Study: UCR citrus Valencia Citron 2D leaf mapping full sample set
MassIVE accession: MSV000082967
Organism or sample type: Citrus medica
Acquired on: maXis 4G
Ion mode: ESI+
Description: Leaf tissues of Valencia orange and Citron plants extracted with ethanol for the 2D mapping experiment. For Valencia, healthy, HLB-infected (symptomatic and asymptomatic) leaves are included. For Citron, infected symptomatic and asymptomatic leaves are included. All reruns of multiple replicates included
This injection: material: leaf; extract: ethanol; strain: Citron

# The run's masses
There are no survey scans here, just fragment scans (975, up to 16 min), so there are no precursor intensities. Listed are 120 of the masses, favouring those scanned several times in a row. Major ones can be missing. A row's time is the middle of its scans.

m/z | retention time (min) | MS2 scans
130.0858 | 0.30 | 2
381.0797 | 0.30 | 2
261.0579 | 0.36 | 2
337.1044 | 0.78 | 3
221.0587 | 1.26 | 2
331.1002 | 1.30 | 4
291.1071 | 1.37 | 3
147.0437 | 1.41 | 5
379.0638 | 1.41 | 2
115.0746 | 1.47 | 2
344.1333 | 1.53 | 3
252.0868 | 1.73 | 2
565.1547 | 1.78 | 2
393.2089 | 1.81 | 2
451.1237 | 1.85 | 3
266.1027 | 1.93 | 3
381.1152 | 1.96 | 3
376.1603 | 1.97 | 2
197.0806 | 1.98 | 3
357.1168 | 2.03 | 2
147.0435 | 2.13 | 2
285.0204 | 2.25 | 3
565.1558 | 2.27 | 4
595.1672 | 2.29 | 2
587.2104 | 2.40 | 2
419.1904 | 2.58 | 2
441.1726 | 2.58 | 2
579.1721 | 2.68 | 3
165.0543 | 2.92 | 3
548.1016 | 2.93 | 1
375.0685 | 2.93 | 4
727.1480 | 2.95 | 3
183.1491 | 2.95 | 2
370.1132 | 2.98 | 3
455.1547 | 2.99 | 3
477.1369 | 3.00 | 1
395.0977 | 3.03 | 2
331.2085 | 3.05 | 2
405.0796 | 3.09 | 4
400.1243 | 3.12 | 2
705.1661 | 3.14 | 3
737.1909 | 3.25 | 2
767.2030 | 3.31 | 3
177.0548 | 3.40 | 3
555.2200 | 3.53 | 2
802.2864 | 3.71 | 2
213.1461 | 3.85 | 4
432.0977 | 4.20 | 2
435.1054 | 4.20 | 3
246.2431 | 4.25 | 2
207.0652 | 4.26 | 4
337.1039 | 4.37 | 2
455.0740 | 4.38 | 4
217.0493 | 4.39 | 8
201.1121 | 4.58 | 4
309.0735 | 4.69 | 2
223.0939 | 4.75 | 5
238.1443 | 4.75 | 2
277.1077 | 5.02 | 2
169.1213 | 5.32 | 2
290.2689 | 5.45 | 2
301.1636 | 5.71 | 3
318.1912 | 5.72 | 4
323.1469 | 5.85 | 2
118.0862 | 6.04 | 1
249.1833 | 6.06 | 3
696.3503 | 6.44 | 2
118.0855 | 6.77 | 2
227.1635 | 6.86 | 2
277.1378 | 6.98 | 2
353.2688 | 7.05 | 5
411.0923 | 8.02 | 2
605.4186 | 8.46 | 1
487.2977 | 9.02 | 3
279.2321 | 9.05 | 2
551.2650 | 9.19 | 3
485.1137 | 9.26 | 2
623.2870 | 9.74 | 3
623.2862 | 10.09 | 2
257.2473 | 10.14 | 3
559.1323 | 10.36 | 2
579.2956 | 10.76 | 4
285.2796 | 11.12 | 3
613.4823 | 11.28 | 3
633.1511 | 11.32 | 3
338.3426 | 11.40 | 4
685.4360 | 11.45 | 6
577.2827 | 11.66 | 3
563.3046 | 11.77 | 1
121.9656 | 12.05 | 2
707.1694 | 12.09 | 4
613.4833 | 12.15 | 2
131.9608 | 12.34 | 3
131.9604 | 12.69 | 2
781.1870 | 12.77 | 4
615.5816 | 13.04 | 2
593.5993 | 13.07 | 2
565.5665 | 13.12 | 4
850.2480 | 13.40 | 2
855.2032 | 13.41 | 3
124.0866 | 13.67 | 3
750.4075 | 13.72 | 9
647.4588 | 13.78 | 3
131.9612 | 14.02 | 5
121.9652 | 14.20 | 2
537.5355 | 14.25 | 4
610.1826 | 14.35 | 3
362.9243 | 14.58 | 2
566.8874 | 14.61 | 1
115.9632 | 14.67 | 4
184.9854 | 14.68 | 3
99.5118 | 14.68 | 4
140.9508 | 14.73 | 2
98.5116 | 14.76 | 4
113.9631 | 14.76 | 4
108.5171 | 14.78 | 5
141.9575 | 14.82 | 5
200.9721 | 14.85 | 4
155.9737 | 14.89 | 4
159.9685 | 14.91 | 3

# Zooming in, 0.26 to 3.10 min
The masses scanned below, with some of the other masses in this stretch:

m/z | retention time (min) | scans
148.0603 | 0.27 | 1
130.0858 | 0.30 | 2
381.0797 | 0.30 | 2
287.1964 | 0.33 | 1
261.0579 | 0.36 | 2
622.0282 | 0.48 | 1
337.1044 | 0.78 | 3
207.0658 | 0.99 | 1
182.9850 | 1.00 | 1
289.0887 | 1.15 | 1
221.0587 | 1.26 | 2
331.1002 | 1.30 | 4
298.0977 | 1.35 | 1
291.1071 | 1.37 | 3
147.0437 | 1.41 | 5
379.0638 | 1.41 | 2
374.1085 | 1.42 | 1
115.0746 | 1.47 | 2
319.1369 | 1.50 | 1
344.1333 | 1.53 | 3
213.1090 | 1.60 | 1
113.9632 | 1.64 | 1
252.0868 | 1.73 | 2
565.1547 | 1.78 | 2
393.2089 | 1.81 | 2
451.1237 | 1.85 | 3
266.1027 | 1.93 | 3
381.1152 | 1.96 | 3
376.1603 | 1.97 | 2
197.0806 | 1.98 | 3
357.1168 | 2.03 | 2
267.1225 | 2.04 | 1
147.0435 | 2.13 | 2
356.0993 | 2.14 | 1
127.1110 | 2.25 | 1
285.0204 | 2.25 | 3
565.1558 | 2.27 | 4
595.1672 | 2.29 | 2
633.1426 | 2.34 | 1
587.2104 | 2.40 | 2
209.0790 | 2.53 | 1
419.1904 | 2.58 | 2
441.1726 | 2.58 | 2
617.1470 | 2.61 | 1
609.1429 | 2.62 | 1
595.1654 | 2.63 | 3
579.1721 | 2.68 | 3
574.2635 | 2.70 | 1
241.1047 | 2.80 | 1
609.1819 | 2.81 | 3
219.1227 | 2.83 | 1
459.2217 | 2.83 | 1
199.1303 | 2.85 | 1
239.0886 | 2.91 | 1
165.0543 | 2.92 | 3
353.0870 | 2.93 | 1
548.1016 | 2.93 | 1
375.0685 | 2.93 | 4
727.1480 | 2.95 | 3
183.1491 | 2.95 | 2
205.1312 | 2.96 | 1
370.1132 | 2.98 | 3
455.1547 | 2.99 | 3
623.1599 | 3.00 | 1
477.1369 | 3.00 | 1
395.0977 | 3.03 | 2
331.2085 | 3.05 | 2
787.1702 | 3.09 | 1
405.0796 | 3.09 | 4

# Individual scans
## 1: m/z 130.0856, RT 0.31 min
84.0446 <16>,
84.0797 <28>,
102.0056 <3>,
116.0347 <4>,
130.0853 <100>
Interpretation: Ion C6H12NO2+, likely [M+H]+ of C6H11NO2; structure open. (p = 0.98). Class: Carboxylic acids and derivatives.
Assigned peaks: 130.0853 = precursor | 84.0797 = C5H10N+ (CH2O2 lost) | 84.0446 = C4H6NO+ (C2H6O lost)
Ranked candidates for C6H11NO2 [M+H]+: 0.34 cycloleucine, NC1(C(=O)O)CCCC1 | 0.05 4,4-dimethylazetidine-2-carboxylic acid, CC1(C)CC(C(=O)O)N1 | 0.61 not listed

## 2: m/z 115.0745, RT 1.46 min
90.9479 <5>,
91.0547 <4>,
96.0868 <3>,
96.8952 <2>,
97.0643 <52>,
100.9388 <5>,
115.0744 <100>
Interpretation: Ion C6H11O2+, likely [M+H]+ of C6H10O2; structure open. (p = 0.95).
Assigned peaks: 115.0744 = precursor | 97.0643 = C6H9O+ (H2O lost)
Ranked candidates for C6H10O2 [M+H]+: 0.31 Caprolactone, O=C1CCCCCO1 | 0.04 5-Hexanolide, CC1CCCC(=O)O1 | 0.04 Hexane-2,5-dione, CC(=O)CCC(C)=O | 0.03 Gamma-Caprolactone, CCC1CCC(=O)O1 | 0.58 not listed

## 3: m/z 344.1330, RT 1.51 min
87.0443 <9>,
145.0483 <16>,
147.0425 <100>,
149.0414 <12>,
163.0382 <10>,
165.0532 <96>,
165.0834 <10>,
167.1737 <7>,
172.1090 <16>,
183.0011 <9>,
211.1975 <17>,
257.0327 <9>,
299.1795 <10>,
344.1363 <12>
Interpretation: Ion C15H22NO8+, likely [M+NH4]+ of C15H18O8; structure open. (p = 0.93). Class: Organooxygen compounds.
Assigned peaks: 344.1363 = precursor | 165.0532 = C9H9O3+ (C6H13NO5 lost) | 163.0382 = C9H7O3+ (C6H15NO5 lost) | 147.0425 = C9H7O2+ (C6H15NO6 lost) | 145.0483 = C6H9O4+ (C9H13NO4 lost) | 87.0443 = C4H7O2+

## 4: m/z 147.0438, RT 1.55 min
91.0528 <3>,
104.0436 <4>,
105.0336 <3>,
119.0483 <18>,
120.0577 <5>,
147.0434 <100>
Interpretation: Ion formula C9H7O2+; adduct and structure open. (p = 1.00).
Assigned peaks: 147.0434 = precursor | 119.0483 = C8H7O+ (CO lost) | 105.0336 = C7H5O+ (C2H2O lost) | 91.0528 = C7H7+ (C2O2 lost)

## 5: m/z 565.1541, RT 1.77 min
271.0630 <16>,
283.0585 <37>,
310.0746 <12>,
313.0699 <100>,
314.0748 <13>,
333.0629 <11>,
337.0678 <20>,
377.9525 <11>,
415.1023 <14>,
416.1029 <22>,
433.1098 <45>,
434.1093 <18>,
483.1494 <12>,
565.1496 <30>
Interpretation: Ion C26H29O14+, likely [M+H]+ of C26H28O14; structure open. (p = 0.99).
Assigned peaks: 565.1496 = precursor | 483.1494 = C22H27O12+ (C4H2O2 lost) | 433.1098 = C21H21O10+ (C5H8O4 lost) | 415.1023 = C21H19O9+ (C5H10O5 lost) | 337.0678 = C19H13O6+ | 333.0629 = C9H17O13+ | 313.0699 = C17H13O6+ | 283.0585 = C16H11O5+ | 271.0630 = C8H15O10+

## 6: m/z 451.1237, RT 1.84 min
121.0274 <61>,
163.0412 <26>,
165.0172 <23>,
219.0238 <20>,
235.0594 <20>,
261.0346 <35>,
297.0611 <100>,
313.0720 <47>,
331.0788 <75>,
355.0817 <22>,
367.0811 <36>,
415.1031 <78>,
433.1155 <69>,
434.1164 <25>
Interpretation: Ion C21H23O11+, likely [M+H]+ of C21H22O11; structure open. (p = 0.98).
Assigned peaks: 415.1031 = C21H19O9+ (2 H2O lost) | 367.0811 = C20H15O7+ | 355.0817 = C19H15O7+ | 331.0788 = C17H15O7+ (C4H8O4 lost) | 313.0720 = C17H13O6+ (C4H10O5 lost) | 297.0611 = C13H13O8+ (C8H10O3 lost) | 235.0594 = C12H11O5+ | 165.0172 = C8H5O4+ | 121.0274 = C7H5O2+
Ranked candidates for C21H22O11 [M+H]+: 0.36 6C-glucosyl-2-hydroxynaringenin, O=C(CC(=O)c1c(O)cc(O)c(C2OC(CO)C(O)C(O)C2O)c1O)c1ccc(O)cc1 | 0.26 O=C1CC(O)(c2ccc(O)cc2)Oc2c1c(O)cc(O)c2C1OC(CO)C(O)C(O)C1O | 0.38 not listed

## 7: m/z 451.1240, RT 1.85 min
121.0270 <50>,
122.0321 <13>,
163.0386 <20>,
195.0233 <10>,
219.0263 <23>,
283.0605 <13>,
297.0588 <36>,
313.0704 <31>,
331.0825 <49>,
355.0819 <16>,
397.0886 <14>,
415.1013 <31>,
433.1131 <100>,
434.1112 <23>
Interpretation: Ion C21H23O11+, likely [M+H]+ of C21H22O11; structure open. (p = 0.97).
Assigned peaks: 433.1131 = C21H21O10+ (H2O lost) | 415.1013 = C21H19O9+ (2 H2O lost) | 397.0886 = C21H17O8+ (3 H2O lost) | 355.0819 = C19H15O7+ | 331.0825 = C17H15O7+ (C4H8O4 lost) | 313.0704 = C17H13O6+ (C4H10O5 lost) | 297.0588 = C13H13O8+ (C8H10O3 lost) | 283.0605 = C16H11O5+ (C5H12O6 lost) | 219.0263 = C11H7O5+ | 163.0386 = C9H7O3+ | 121.0270 = C7H5O2+
Ranked candidates for C21H22O11 [M+H]+: 0.41 6C-glucosyl-2-hydroxynaringenin, O=C(CC(=O)c1c(O)cc(O)c(C2OC(CO)C(O)C(O)C2O)c1O)c1ccc(O)cc1 | 0.08 O=C1CC(O)(c2ccc(O)cc2)Oc2c1c(O)cc(O)c2C1OC(CO)C(O)C(O)C1O | 0.51 not listed

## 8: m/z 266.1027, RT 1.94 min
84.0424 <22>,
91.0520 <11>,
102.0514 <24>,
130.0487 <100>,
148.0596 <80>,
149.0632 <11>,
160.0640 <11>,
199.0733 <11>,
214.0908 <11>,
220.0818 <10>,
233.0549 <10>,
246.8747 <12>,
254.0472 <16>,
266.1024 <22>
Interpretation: Ion C13H16NO5+, likely [M+H]+ of C13H15NO5; structure open. (p = 0.98). Class: Carboxylic acids and derivatives.
Assigned peaks: 266.1024 = precursor | 148.0596 = C5H10NO4+ (C8H6O lost) | 130.0487 = C5H8NO3+ (C8H8O2 lost)
Ranked candidates for C13H15NO5 [M+H]+: 0.35 N-Phenylacetylglutamic acid, O=C(O)CCC(NC(=O)Cc1ccccc1)C(=O)O | 0.65 not listed

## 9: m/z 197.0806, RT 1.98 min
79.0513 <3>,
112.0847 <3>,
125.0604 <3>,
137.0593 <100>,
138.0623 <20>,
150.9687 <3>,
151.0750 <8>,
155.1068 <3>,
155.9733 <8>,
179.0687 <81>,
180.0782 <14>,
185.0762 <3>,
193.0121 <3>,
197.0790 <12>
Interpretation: Ion C10H13O4+, likely [M+H]+ of C10H12O4; structure open. (p = 0.97).
Assigned peaks: 197.0790 = precursor | 179.0687 = C10H11O3+ (H2O lost) | 151.0750 = C9H11O2+ (CH2O2 lost) | 137.0593 = C8H9O2+ (C2H4O2 lost)
Ranked candidates for C10H12O4 [M+H]+: 0.30 4Hydroxy3MEthoxyPhenylPropionic acid, COc1cc(CCC(=O)O)ccc1O | 0.07 COc1ccc(CCC(=O)O)cc1O | 0.63 not listed

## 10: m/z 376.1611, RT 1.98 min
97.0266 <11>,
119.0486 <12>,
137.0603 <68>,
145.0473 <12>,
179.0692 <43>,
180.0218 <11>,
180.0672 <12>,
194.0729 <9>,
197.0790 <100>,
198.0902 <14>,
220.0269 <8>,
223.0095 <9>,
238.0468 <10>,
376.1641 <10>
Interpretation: Ion formula C16H26NO9+; adduct and structure open. (p = 0.92).
Assigned peaks: 223.0095 = C6H7O9+ (C10H19N lost) | 198.0902 = C13H12NO+ | 197.0790 = C10H13O4+ (C6H13NO5 lost) | 179.0692 = C10H11O3+ (C6H15NO6 lost) | 137.0603 = C8H9O2+ | 119.0486 = C8H7O+

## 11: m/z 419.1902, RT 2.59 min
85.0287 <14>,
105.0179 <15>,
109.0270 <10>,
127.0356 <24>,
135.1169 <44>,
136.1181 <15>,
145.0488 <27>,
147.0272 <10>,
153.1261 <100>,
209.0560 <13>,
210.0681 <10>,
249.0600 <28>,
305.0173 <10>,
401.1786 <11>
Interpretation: Ion formula C19H31O10+; adduct and structure open. (p = 0.91).
Assigned peaks: 401.1786 = C19H29O9+ (H2O lost) | 249.0600 = C9H13O8+ (C10H18O2 lost) | 153.1261 = C10H17O+ | 147.0272 = C5H7O5+ | 145.0488 = C6H9O4+ | 135.1169 = C10H15+ | 109.0270 = C6H5O2+ | 105.0179 = C3H5O4+ | 85.0287 = C4H5O2+
Ranked candidates for C19H30O10 [M+H]+: 0.07 CC(C)C1=CC(OC2OC(COC(=O)CC(=O)O)C(O)C(O)C2O)C(C)(O)CC1 | 0.05 CC(C)C1=C(OC2OC(COC(=O)CC(=O)O)C(O)C(O)C2O)CC(C)(O)CC1 | 0.88 not listed

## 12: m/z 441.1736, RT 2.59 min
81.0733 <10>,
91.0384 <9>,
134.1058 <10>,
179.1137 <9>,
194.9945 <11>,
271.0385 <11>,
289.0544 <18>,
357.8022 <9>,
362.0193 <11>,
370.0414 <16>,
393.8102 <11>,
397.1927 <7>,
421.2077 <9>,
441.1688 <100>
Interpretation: Best ion formula, uncertain: C19H30NaO10+. This scan alone may not settle the call.

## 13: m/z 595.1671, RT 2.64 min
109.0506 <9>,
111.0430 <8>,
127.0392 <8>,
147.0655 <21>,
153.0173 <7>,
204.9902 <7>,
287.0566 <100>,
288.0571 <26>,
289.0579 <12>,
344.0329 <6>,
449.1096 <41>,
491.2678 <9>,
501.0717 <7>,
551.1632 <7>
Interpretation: Ion formula C27H31O15+; adduct and structure open. (p = 1.00).
Assigned peaks: 449.1096 = C21H21O11+ (C6H10O4 lost) | 287.0566 = C15H11O6+ | 153.0173 = C7H5O4+ | 147.0655 = C6H11O4+ | 127.0392 = C6H7O3+ | 111.0430 = C6H7O2+ | 109.0506 = C3H9O4+

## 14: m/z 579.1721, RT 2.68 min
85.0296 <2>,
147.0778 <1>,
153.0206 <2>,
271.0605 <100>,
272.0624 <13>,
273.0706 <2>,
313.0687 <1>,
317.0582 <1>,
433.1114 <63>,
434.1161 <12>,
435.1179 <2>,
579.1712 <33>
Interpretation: Tentatively Isorhoifolin, CC1OC(OCC2OC(Oc3cc(O)c4c(=O)cc(-c5ccc(O)cc5)oc4c3)C(O)C(O)C2O)C(O)C(O)C1O or a related isomer (C27H30O14, [M+H]+). (p = 0.68).
Assigned peaks: 579.1712 = precursor | 433.1114 = C21H21O10+ (C6H10O4 lost) | 271.0605 = C15H11O5+

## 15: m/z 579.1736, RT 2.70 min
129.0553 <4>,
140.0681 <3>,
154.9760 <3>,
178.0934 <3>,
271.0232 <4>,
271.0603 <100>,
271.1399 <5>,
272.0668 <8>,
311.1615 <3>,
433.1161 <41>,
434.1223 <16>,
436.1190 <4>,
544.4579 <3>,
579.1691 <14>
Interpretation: Tentatively Isorhoifolin, CC1OC(OCC2OC(Oc3cc(O)c4c(=O)cc(-c5ccc(O)cc5)oc4c3)C(O)C(O)C2O)C(O)C(O)C1O or a related isomer (C27H30O14, [M+H]+). (p = 0.65).
Assigned peaks: 579.1691 = precursor | 271.0603 = C15H11O5+ | 129.0553 = C6H9O3+

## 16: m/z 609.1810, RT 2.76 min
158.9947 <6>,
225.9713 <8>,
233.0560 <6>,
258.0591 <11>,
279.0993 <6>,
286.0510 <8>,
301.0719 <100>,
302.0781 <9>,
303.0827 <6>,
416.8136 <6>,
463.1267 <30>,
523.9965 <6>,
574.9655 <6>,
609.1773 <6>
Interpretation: Ion formula C28H33O15+; adduct and structure open. (p = 1.00). Class: Flavonoids.
Assigned peaks: 609.1773 = precursor | 301.0719 = C16H13O6+ | 279.0993 = C18H15O3+
Ranked candidates: 0.10 Diosmin, COc1ccc(-c2cc(=O)c3c(O)cc(OC4OC(COC5OC(C)C(O)C(O)C5O)C(O)C(O)C4O)cc3o2)cc1O as [M+H]+ | 0.03 COc1cc(-c2[o+]c3cc(O)cc(O)c3cc2OC2OC(COC3OC(C)C(O)C(O)C3O)C(O)C(O)C2O)ccc1O as [M]+ | 0.87 not listed

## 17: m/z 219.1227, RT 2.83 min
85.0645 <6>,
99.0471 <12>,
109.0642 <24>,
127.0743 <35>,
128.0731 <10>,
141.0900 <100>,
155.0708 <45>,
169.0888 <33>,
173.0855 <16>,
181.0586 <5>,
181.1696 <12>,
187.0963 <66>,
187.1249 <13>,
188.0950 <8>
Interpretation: Ion C10H19O5+, likely [M+H]+ of C10H18O5; structure open. (p = 0.97).
Assigned peaks: 187.0963 = C9H15O4+ (CH4O lost) | 155.0708 = C8H11O3+ | 141.0900 = C8H13O2+ (C2H6O3 lost) | 127.0743 = C7H11O2+ (C3H8O3 lost) | 109.0642 = C7H9O+ | 85.0645 = C5H9O+ (C5H10O4 lost)

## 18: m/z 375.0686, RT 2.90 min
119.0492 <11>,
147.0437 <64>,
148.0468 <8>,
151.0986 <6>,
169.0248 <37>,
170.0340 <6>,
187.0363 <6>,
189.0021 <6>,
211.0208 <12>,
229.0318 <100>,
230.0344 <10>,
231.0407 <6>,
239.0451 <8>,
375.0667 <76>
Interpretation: Ion C16H16NaO9+, likely [M+Na]+ of C16H16O9; structure open. (p = 0.96).
Assigned peaks: 375.0667 = precursor | 211.0208 = C7H8NaO6+ (C9H8O3 lost) | 189.0021 = C6H5O7+ (C10H11NaO2 lost) | 187.0363 = C9H8NaO3+ (C7H8O6 lost) | 169.0248 = C9H6NaO2+ | 147.0437 = C9H7O2+ | 119.0492 = C8H7O+
Ranked candidates for C16H16O9 [M+Na]+: 0.10 COC(=O)C(CC(=O)O)C(OC(=O)C=Cc1ccc(O)cc1)C(=O)O (in silico) | 0.09 COC(=O)CC(C(=O)O)C(OC(=O)C=Cc1ccc(O)cc1)C(=O)O | 0.81 not listed

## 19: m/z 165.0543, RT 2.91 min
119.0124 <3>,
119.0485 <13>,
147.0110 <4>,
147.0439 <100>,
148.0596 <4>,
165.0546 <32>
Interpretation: Ion formula C9H9O3+; adduct and structure open. (p = 1.00).
Assigned peaks: 165.0546 = precursor | 147.0439 = C9H7O2+ (H2O lost) | 119.0485 = C8H7O+ (CH2O2 lost)

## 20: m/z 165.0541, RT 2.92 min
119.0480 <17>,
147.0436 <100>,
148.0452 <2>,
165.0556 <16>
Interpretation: Ion formula C9H9O3+; adduct and structure open. (p = 1.00). Class: Cinnamic acids and derivatives.
Assigned peaks: 165.0556 = precursor | 147.0436 = C9H7O2+ (H2O lost) | 119.0480 = C8H7O+ (CH2O2 lost)

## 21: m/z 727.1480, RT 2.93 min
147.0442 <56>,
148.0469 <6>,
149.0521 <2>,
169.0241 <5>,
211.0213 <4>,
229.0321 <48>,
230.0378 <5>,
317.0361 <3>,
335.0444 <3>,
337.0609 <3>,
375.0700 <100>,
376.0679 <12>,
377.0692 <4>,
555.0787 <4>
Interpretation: Appears at about the same time as scan 18, and together they fit one molecule, C16H16O9, as [M+Na]+ there and [2M+Na]+ here. So this ion is probably C32H32NaO18+.
Assigned peaks: 555.0787 = C26H19O14+ (C6H13NaO4 lost) | 211.0213 = C7H8NaO6+ | 169.0241 = C9H6NaO2+ | 147.0442 = C9H7O2+

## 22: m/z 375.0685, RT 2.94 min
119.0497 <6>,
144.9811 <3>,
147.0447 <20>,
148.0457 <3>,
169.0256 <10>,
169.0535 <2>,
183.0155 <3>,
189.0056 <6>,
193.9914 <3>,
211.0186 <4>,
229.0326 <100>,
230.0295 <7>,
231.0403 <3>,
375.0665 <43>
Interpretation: Ion C16H16NaO9+, likely [M+Na]+ of C16H16O9; structure open. (p = 0.95).
Assigned peaks: 375.0665 = precursor | 169.0256 = C9H6NaO2+ | 147.0447 = C9H7O2+ | 119.0497 = C8H7O+
Ranked candidates for C16H16O9 [M+Na]+: 0.17 COC(=O)CC(C(=O)O)C(OC(=O)C=Cc1ccc(O)cc1)C(=O)O | 0.07 COC(=O)C(CC(=O)O)C(OC(=O)C=Cc1ccc(O)cc1)C(=O)O (in silico) | 0.76 not listed

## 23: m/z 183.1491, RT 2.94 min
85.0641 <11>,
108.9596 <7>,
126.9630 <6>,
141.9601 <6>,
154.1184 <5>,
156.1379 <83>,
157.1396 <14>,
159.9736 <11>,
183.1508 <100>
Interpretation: Precursor loses HCN to 156.1379. Candidate ion formulas, none certain: C10H19N2O+ 0.19.

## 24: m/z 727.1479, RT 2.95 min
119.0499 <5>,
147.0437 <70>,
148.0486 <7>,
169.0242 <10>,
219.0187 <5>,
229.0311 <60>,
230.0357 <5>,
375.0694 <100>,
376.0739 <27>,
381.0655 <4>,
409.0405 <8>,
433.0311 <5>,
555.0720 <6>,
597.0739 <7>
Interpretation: Appears at about the same time as scan 18, and the two masses fit one molecule, C16H16O9, as [M+Na]+ there and [2M+Na]+ here. So this ion is probably C32H32NaO18+.
Assigned peaks: 597.0739 = C24H21O18+ (C8H11Na lost) | 229.0311 = C7H10NaO7+ | 169.0242 = C9H6NaO2+ | 147.0437 = C9H7O2+ | 119.0499 = C8H7O+

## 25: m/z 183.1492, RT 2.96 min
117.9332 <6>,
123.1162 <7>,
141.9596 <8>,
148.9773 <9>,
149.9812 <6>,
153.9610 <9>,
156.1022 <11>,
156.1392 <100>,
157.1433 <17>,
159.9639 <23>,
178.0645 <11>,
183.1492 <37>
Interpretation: Ion C10H19N2O+, likely [M+H]+ of C10H18N2O; structure open. This scan alone may not settle the call. (p = 0.91).
Assigned peaks: 183.1492 = precursor | 156.1392 = C9H18NO+ (HCN lost) | 123.1162 = C9H15+ (CH4N2O lost)

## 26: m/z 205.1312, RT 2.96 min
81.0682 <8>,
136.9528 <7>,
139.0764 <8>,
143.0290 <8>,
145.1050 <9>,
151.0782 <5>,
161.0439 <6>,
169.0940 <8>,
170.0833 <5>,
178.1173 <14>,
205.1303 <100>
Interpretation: Comes out with scan 25, and the two masses fit one molecule, C10H18N2O, as [M+H]+ there and [M+Na]+ here. That would make the ion C10H18N2NaO+.

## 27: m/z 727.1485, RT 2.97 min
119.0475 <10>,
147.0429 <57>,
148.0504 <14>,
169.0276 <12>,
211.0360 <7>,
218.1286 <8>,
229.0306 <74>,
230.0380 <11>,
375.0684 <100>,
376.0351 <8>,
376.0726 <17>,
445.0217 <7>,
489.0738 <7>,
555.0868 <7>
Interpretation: Comes out with scan 18, and the two masses fit one molecule, C16H16O9, as [M+Na]+ there and [2M+Na]+ here. The ion is then C32H32NaO18+.
Assigned peaks: 555.0868 = C30H19O11+ | 229.0306 = C7H10NaO7+ | 211.0360 = C11H8NaO3+ | 147.0429 = C9H7O2+

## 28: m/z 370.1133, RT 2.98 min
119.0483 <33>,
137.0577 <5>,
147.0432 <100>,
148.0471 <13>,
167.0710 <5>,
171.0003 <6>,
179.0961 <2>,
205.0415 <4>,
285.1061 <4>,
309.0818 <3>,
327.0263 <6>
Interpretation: Elutes with scan 18, and together they fit one molecule, C16H16O9, as [M+Na]+ there and [M+NH4]+ here. That would make the ion C16H20NO9+.
Assigned peaks: 167.0710 = C9H11O3+ | 147.0432 = C9H7O2+ | 119.0483 = C8H7O+
Ranked candidates for C16H16O9 [M+NH4]+: 0.13 COC(=O)CC(C(=O)O)C(OC(=O)C=Cc1ccc(O)cc1)C(=O)O | 0.05 COC(=O)C(CC(=O)O)C(OC(=O)C=Cc1ccc(O)cc1)C(=O)O (in silico) | 0.82 not listed

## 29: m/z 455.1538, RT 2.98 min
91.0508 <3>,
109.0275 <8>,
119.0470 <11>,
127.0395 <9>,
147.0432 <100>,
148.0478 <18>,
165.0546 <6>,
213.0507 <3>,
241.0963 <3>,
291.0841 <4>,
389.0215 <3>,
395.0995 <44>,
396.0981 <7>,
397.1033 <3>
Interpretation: Best ion formula, uncertain: C21H27O11+. This scan alone may not settle the call. (p = 0.79).
Assigned peaks: 395.0995 = C18H19O10+ (C3H8O lost) | 165.0546 = C9H9O3+ | 147.0432 = C9H7O2+ | 127.0395 = C6H7O3+ | 109.0275 = C6H5O2+

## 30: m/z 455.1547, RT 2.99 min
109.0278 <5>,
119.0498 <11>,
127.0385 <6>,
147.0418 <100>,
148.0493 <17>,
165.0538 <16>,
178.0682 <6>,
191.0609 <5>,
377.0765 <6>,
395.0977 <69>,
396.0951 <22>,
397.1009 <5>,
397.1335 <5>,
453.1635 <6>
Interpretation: Best ion formula, uncertain: C21H27O11+. This scan alone may not settle the call. Some main peaks are unassigned, so the spectrum may be mixed.

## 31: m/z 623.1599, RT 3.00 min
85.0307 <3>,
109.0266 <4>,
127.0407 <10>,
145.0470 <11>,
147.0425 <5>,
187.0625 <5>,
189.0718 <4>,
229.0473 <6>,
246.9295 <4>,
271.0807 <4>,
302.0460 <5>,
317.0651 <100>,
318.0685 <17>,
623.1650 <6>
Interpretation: Tentatively COc1cc(-c2oc3cc(O)cc(O)c3c(=O)c2OC2OC(COC(=O)CC(C)(O)CC(=O)O)C(O)C(O)C2O)ccc1O or a related isomer (C28H30O16, [M+H]+). (p = 0.52).
Assigned peaks: 623.1650 = precursor | 317.0651 = C16H13O7+ | 229.0473 = C13H9O4+ | 147.0425 = C9H7O2+
Ranked candidates for C28H30O16 [M+H]+: 0.19 COc1cc(-c2oc3cc(O)cc(O)c3c(=O)c2OC2OC(COC(=O)CC(C)(O)CC(=O)O)C(O)C(O)C2O)ccc1O | 0.81 not listed

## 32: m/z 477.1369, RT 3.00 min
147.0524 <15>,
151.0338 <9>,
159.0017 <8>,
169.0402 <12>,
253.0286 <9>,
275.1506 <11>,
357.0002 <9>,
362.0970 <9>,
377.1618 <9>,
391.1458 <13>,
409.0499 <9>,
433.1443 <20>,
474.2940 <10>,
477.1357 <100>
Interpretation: Best ion formula, uncertain: C21H26NaO11+. This ion alone may not settle the call.

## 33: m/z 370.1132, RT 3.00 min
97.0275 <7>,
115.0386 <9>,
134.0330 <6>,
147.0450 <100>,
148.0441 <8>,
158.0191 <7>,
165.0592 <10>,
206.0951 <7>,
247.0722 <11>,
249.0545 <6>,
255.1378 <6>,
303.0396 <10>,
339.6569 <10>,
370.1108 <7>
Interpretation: Elutes with scan 18, and together they fit one molecule, C16H16O9, as [M+Na]+ there and [M+NH4]+ here. That would make the ion C16H20NO9+.
Assigned peaks: 370.1108 = precursor | 206.0951 = C15H12N+ | 147.0450 = C9H7O2+ | 115.0386 = C5H7O3+ | 97.0275 = C5H5O2+
Ranked candidates for C16H16O9 [M+NH4]+: 0.10 COC(=O)CC(C(=O)O)C(OC(=O)C=Cc1ccc(O)cc1)C(=O)O | 0.03 COC(=O)C(CC(=O)O)C(OC(=O)C=Cc1ccc(O)cc1)C(=O)O (in silico) | 0.87 not listed

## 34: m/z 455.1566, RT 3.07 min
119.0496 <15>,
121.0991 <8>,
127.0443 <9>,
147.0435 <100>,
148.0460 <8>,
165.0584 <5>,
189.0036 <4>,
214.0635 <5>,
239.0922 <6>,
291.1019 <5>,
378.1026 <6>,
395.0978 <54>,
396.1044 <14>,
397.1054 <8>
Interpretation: Ion C21H27O11+, likely [M+H]+ of C21H26O11; structure open. (p = 0.93).
Assigned peaks: 395.0978 = C18H19O10+ (C3H8O lost) | 291.1019 = C19H15O3+ | 239.0922 = C12H15O5+ | 189.0036 = C6H5O7+ | 147.0435 = C9H7O2+ | 119.0496 = C8H7O+

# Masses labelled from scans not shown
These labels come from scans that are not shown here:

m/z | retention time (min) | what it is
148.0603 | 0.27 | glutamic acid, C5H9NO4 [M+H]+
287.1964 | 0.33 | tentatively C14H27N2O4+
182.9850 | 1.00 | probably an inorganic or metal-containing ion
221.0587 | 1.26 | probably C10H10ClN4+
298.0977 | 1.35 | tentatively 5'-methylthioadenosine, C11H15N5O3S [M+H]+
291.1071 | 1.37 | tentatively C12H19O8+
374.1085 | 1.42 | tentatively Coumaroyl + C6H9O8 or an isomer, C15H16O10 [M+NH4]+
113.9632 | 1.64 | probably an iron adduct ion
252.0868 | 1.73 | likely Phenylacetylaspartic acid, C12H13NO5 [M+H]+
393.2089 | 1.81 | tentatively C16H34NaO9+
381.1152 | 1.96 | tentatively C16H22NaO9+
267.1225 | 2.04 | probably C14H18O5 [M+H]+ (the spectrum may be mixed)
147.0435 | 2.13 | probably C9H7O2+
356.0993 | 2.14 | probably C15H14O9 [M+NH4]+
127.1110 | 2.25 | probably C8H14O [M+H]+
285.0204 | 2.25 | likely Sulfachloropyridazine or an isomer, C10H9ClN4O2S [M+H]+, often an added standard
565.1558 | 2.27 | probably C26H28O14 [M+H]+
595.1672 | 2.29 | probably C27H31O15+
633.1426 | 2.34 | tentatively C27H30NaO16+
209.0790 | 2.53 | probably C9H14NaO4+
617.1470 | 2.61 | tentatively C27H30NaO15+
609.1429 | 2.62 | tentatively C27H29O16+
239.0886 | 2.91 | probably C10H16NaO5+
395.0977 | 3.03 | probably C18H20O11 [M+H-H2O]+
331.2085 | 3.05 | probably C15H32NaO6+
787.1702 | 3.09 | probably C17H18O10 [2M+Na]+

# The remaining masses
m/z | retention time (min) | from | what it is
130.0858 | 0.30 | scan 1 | probably C6H11NO2 [M+H]+
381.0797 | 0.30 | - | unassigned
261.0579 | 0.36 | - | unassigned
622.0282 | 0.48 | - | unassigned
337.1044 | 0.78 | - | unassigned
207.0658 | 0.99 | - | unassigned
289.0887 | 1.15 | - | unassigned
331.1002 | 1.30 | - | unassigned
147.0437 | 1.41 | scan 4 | C9H7O2+
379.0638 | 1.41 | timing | probably [M+Na]+ of the molecule that gives 374.1085 (tentatively Coumaroyl + C6H9O8 or an isomer)
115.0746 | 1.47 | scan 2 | probably C6H10O2 [M+H]+
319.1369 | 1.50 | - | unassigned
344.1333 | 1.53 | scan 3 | probably C15H18O8 [M+NH4]+
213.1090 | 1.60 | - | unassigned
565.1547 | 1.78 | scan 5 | probably C26H28O14 [M+H]+
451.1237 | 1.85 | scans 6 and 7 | probably C21H22O11 [M+H]+
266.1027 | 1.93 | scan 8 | probably C13H15NO5 [M+H]+
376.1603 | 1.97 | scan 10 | C16H26NO9+
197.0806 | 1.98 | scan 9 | probably C10H12O4 [M+H]+
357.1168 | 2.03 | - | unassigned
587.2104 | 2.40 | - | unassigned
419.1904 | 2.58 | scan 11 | C19H31O10+
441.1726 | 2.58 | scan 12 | tentatively C19H30NaO10+
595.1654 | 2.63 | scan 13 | C27H31O15+
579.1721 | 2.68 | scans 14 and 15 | tentatively Isorhoifolin or an isomer, C27H30O14 [M+H]+
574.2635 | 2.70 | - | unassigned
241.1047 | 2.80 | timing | probably [M+Na]+ of the molecule that gives 219.1227 (C10H18O5)
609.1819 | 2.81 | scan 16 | C28H33O15+
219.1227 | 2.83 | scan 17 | probably C10H18O5 [M+H]+
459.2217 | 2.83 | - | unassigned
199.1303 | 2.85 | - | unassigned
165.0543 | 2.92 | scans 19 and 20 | C9H9O3+
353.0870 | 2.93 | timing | probably [M+H]+ of the molecule that gives 370.1132 (C16H16O9)
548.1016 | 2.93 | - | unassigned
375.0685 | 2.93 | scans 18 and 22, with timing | probably [M+Na]+ of the molecule that gives 370.1132 (C16H16O9)
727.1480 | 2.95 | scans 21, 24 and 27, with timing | probably [2M+Na]+ of the molecule that gives 370.1132 (C16H16O9)
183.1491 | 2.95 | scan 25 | probably C10H18N2O [M+H]+
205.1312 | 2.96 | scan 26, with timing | probably [M+Na]+ of the molecule that gives 183.1491 (C10H18N2O)
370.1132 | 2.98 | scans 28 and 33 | probably C16H16O9 [M+NH4]+
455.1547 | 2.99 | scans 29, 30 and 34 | probably C21H26O11 [M+H]+
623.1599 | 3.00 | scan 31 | tentatively COc1cc(-c2oc3cc(O)cc(O)c3c(=O)c2OC2OC(COC(=O)CC(C)(O)CC(=O)O)C(O)C(O)C2O)ccc1O or an isomer, C28H30O16 [M+H]+
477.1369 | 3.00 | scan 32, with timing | probably [M+Na]+ of the molecule that gives 455.1547 (C21H26O11)
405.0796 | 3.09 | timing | probably [M+Na]+ of the molecule that gives 787.1702 (C17H18O10)

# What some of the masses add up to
- At 1.42 min, 2 masses probably come from one molecule, tentatively Coumaroyl + C6H9O8 or an isomer (C15H16O10): 374.1085 [M+NH4]+ and 379.0638 [M+Na]+.
- At 2.83 min, 2 masses probably come from one molecule, C10H18O5: 219.1227 [M+H]+ and 241.1047 [M+Na]+.
- At 2.95 min, 2 masses probably come from one molecule, C10H18N2O: 183.1491 [M+H]+ and 205.1312 [M+Na]+.
- At 2.98 min, 4 masses probably come from one molecule, C16H16O9: 370.1132 [M+NH4]+, 353.0870 [M+H]+, 375.0685 [M+Na]+ and 727.1480 [2M+Na]+.
- At 2.99 min, 2 masses probably come from one molecule, C21H26O11: 455.1547 [M+H]+ and 477.1369 [M+Na]+.
- At 3.09 min, 2 masses probably come from one molecule, C17H18O10: 787.1702 [2M+Na]+ and 405.0796 [M+Na]+.